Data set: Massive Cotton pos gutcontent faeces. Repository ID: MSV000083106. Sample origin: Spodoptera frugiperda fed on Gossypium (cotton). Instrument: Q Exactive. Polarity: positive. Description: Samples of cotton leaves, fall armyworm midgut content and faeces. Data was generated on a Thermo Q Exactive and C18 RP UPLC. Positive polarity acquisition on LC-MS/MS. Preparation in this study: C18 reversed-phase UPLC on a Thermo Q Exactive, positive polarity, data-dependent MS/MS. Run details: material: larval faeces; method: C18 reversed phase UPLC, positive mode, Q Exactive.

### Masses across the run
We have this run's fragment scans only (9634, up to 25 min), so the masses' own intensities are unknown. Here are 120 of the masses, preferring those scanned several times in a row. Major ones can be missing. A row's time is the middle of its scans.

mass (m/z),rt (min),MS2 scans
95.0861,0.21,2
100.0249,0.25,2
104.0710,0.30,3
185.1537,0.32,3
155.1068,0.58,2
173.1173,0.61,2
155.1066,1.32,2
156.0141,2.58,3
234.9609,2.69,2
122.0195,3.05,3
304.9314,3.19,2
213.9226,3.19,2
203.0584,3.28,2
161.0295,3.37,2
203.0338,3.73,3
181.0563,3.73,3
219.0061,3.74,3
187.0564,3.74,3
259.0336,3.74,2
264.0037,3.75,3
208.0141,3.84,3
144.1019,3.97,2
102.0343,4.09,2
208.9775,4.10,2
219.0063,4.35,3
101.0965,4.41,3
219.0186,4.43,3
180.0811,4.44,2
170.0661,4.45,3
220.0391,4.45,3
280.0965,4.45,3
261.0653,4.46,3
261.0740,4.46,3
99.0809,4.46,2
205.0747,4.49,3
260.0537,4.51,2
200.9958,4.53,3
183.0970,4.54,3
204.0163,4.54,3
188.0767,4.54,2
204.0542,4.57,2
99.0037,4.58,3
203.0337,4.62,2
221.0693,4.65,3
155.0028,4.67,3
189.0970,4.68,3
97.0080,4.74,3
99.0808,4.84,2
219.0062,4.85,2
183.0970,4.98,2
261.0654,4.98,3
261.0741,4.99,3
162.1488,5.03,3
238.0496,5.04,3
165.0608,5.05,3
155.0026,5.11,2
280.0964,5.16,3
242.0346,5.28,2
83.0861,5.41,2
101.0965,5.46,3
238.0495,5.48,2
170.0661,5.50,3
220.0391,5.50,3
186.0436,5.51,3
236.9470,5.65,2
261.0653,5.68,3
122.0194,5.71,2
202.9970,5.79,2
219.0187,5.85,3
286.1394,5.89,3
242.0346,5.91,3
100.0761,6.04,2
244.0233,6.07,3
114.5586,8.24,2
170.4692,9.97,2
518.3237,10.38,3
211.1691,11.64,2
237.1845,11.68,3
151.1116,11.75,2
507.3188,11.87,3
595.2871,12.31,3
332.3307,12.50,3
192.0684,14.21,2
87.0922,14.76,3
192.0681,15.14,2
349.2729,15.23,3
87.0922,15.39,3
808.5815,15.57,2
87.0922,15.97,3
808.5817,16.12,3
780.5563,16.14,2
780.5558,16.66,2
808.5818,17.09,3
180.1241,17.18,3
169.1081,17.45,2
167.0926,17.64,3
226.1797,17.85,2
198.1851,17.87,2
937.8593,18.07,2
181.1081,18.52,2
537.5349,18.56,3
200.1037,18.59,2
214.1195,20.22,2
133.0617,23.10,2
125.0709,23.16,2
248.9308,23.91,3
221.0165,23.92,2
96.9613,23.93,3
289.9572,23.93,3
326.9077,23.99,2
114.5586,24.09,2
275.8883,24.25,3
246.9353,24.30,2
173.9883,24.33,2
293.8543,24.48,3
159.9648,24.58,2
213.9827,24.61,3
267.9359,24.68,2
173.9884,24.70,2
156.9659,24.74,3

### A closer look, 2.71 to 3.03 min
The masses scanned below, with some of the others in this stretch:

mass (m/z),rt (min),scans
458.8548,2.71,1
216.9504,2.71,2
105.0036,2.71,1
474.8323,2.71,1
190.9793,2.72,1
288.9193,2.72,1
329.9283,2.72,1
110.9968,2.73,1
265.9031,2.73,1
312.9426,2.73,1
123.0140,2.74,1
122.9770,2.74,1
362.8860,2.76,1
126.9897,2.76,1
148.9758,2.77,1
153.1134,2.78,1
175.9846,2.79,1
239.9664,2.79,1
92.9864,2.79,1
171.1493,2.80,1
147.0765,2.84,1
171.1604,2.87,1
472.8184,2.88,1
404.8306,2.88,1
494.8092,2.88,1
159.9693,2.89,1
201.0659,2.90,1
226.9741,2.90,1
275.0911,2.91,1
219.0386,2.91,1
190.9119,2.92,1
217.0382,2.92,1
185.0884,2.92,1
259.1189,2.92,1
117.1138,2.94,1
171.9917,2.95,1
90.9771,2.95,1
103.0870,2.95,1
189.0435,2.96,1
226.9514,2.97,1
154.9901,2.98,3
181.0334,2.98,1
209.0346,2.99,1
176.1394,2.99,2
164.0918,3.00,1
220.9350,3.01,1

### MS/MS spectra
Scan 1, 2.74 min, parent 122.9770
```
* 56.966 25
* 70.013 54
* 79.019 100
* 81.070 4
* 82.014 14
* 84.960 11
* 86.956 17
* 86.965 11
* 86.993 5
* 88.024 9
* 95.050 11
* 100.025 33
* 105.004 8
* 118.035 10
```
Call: Neutral losses: 2 H2O to 86.956.

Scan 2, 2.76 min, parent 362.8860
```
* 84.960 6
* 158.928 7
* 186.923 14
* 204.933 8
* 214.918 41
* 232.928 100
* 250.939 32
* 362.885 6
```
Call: Reads as inorganic or metal-containing ion.

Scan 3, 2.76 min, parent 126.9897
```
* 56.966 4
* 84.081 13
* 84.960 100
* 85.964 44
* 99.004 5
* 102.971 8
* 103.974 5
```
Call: Reads as inorganic or metal-containing ion.

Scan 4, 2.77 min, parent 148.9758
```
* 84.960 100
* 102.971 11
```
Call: Probably not a sample metabolite as such: calcium adduct ion, CaC2H5O5+.

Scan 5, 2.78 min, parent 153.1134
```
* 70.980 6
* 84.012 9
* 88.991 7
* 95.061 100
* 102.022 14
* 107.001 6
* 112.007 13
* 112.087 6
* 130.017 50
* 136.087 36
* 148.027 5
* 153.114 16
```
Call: Ion C7H13N4+, likely [M+H]+ of C7H12N4; structure open.
Assigned peaks: 95.061 C5H7N2+ (loss of C2H6N2) | 112.087 C5H10N3+ (loss of C2H3N) | 136.087 C7H10N3+ (loss of NH3) | 153.114 precursor
Possible structures for C7H12N4 [M+H]+ (probability): 34% N'-[2-(1H-imidazol-5-yl)ethyl]ethanimidamide, CC(N)=NCCc1cnc[nH]1 | 66% none of these

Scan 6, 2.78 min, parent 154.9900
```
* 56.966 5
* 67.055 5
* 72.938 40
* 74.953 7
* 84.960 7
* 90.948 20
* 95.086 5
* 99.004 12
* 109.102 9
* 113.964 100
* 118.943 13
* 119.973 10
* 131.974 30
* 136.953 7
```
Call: Reads as inorganic or metal-containing ion.

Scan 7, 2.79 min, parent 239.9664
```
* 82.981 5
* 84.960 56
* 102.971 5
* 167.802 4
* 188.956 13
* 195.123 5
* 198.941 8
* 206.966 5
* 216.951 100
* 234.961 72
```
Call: Reads as inorganic or metal-containing ion.

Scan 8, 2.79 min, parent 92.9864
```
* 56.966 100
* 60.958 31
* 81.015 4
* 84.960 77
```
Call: Reads as inorganic or metal-containing ion.

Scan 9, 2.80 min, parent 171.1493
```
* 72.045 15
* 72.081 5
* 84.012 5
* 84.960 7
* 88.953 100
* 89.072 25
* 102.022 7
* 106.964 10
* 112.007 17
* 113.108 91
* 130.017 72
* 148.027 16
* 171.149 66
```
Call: Ion formula C9H19N2O+; adduct and structure open. This scan alone may not settle the call. Some main peaks are unassigned, so the spectrum may be mixed.

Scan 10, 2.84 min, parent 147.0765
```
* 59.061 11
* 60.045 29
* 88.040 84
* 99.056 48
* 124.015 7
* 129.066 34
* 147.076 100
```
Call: Ion C5H11N2O3+, likely [M+H]+ of C5H10N2O3; structure open.
Assigned peaks: 59.061 C2H7N2+ (loss of C3H4O3) | 60.045 C2H6NO+ (loss of C3H5NO2) | 88.040 C3H6NO2+ (loss of C2H5NO) | 99.056 C4H7N2O+ (loss of CH4O2) | 129.066 C5H9N2O2+ (loss of H2O) | 147.076 precursor

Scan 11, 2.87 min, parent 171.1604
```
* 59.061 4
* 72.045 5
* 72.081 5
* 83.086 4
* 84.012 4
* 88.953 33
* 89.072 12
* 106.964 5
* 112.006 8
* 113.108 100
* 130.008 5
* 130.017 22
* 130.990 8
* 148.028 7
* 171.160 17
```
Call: Ion C8H19N4+, likely [M+H]+ of C8H18N4; structure open.
Assigned peaks: 59.061 C2H7N2+ | 72.081 C4H10N+ (loss of C4H9N3) | 83.086 C6H11+ (loss of C2H8N4) | 113.108 C6H13N2+ (loss of C2H6N2) | 171.160 precursor

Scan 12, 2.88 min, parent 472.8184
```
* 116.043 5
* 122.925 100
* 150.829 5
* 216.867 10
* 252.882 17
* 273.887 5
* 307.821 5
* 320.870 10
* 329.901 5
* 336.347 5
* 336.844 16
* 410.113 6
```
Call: Reads as inorganic or metal-containing ion.

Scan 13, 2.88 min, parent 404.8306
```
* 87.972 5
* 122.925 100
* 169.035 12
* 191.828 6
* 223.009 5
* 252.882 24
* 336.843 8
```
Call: Reads as inorganic or metal-containing ion.

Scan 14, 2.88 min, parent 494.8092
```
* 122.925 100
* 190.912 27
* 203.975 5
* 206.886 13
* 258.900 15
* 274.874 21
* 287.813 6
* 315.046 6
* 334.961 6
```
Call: Reads as inorganic or metal-containing ion.

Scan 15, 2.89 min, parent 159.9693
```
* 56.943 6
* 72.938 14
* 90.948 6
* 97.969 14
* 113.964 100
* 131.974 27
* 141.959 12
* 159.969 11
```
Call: Reads as inorganic or metal-containing ion.

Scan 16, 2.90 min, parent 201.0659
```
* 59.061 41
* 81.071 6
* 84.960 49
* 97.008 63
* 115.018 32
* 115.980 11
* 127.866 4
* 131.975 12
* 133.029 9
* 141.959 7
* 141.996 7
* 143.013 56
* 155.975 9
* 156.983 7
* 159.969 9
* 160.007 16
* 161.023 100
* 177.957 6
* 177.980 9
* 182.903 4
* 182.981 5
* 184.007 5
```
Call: Probably not a sample metabolite as such: calcium adduct ion, CaC5H13N4O2+.

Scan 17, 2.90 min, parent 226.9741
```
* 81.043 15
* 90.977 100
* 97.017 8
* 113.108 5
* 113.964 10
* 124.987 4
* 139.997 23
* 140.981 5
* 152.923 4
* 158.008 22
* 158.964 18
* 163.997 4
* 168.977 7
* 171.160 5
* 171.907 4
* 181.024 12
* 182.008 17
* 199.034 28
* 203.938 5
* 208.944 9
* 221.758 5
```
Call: Reads as inorganic or metal-containing ion. This scan alone may not settle the call.

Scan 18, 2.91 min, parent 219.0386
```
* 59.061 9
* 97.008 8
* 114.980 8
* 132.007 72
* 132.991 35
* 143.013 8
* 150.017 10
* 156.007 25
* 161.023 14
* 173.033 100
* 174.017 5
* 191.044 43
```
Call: Neutral losses: CO to 191.044, CH2O2 to 173.033. Fragments with one fitting formula: 59.061 C2H7N2+.

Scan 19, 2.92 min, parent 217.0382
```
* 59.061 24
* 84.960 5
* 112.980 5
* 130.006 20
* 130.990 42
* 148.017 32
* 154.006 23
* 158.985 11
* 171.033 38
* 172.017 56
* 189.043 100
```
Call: Neutral losses: CO to 189.043, CH3NO to 172.017, CH2O2 to 171.033. Fragments with one fitting formula: 59.061 C2H7N2+.

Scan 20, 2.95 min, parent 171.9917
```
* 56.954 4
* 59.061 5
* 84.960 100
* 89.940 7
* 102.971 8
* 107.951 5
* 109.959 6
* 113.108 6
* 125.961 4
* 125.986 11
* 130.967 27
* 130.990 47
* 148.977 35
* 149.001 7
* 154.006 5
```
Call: Reads as inorganic or metal-containing ion.

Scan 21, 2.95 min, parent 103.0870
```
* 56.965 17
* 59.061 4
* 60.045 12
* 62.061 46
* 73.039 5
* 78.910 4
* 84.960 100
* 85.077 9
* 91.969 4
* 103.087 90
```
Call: Tentative composition C4H11N2O+.

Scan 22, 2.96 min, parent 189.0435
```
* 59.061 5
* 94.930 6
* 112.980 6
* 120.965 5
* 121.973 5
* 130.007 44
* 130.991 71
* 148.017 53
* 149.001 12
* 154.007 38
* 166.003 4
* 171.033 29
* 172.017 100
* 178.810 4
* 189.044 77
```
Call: Neutral losses: NH3 to 172.017, H2O to 171.033, H2O + NH3 to 154.007. Fragments with one fitting formula: 59.061 C2H7N2+.

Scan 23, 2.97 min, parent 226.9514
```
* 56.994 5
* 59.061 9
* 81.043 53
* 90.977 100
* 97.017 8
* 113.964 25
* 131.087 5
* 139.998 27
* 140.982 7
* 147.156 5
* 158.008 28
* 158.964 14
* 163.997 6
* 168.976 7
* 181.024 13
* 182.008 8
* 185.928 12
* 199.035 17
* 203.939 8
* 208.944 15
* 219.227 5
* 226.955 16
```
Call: Reads as salt cluster ion. This scan alone may not settle the call.

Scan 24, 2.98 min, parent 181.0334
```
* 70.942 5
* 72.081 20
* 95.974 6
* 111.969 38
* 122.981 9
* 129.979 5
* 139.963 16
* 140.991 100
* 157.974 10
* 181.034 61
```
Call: Reads as inorganic or metal-containing ion.

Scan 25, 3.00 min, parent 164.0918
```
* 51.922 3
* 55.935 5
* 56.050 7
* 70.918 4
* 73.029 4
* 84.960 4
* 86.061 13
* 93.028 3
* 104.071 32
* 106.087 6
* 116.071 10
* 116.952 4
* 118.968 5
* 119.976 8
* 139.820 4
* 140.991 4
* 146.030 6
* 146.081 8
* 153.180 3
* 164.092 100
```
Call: Ion C6H14NO4+, likely [M+H]+ of C6H13NO4; structure open. This scan alone may not settle the call.
Assigned peaks: 56.050 C3H6N+ | 73.029 C3H5O2+ (loss of C3H9NO2) | 86.061 C4H8NO+ (loss of C2H6O3) | 104.071 C4H10NO2+ (loss of C2H4O2) | 106.087 C4H12NO2+ (loss of C2H2O2) | 116.071 C5H10NO2+ (loss of CH4O2) | 146.081 C6H12NO3+ (loss of H2O) | 164.092 precursor

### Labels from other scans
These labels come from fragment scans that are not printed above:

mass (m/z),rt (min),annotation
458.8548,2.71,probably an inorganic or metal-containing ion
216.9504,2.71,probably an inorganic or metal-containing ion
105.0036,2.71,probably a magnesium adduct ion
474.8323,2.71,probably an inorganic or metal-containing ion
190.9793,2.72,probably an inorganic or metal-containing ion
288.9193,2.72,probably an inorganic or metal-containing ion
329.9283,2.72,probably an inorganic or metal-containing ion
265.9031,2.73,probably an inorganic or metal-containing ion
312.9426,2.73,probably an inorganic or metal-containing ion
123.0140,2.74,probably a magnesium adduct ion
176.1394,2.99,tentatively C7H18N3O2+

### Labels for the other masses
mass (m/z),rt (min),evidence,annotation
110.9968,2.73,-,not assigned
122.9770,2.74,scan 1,not assigned
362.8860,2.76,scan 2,probably an inorganic or metal-containing ion
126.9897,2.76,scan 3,probably an inorganic or metal-containing ion
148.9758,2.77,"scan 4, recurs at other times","probably a calcium adduct ion (perhaps background, or a peak's tail)"
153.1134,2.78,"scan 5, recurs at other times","probably C7H12N4 [M+H]+ (perhaps background, or a peak's tail)"
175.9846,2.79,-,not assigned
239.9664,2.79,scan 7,probably an inorganic or metal-containing ion
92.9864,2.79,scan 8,probably an inorganic or metal-containing ion
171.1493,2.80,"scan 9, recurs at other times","probably C9H19N2O+ (the spectrum may be mixed) (perhaps background, or a peak's tail)"
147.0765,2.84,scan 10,probably C5H10N2O3 [M+H]+
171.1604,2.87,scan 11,probably C8H18N4 [M+H]+
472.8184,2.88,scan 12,probably an inorganic or metal-containing ion
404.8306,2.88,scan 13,probably an inorganic or metal-containing ion
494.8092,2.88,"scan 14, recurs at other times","probably an inorganic or metal-containing ion (perhaps background, or a peak's tail)"
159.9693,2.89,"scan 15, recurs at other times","probably an inorganic or metal-containing ion (perhaps background, or a peak's tail)"
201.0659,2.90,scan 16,probably a calcium adduct ion
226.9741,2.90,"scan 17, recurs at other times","probably an inorganic or metal-containing ion (perhaps background, or a peak's tail)"
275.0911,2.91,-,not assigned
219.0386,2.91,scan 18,not assigned
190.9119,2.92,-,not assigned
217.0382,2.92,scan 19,not assigned
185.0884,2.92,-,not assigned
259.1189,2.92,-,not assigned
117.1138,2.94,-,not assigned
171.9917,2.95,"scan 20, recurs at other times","probably an inorganic or metal-containing ion (perhaps background, or a peak's tail)"
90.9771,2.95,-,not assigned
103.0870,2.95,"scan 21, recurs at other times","tentatively C4H11N2O+ (perhaps background, or a peak's tail)"
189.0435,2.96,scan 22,not assigned
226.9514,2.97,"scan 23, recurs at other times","probably a salt cluster ion (perhaps background, or a peak's tail)"
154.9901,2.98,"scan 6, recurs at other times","probably an inorganic or metal-containing ion (perhaps background, or a peak's tail)"
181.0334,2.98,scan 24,probably an inorganic or metal-containing ion
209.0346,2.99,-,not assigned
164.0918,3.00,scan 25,probably C6H13NO4 [M+H]+
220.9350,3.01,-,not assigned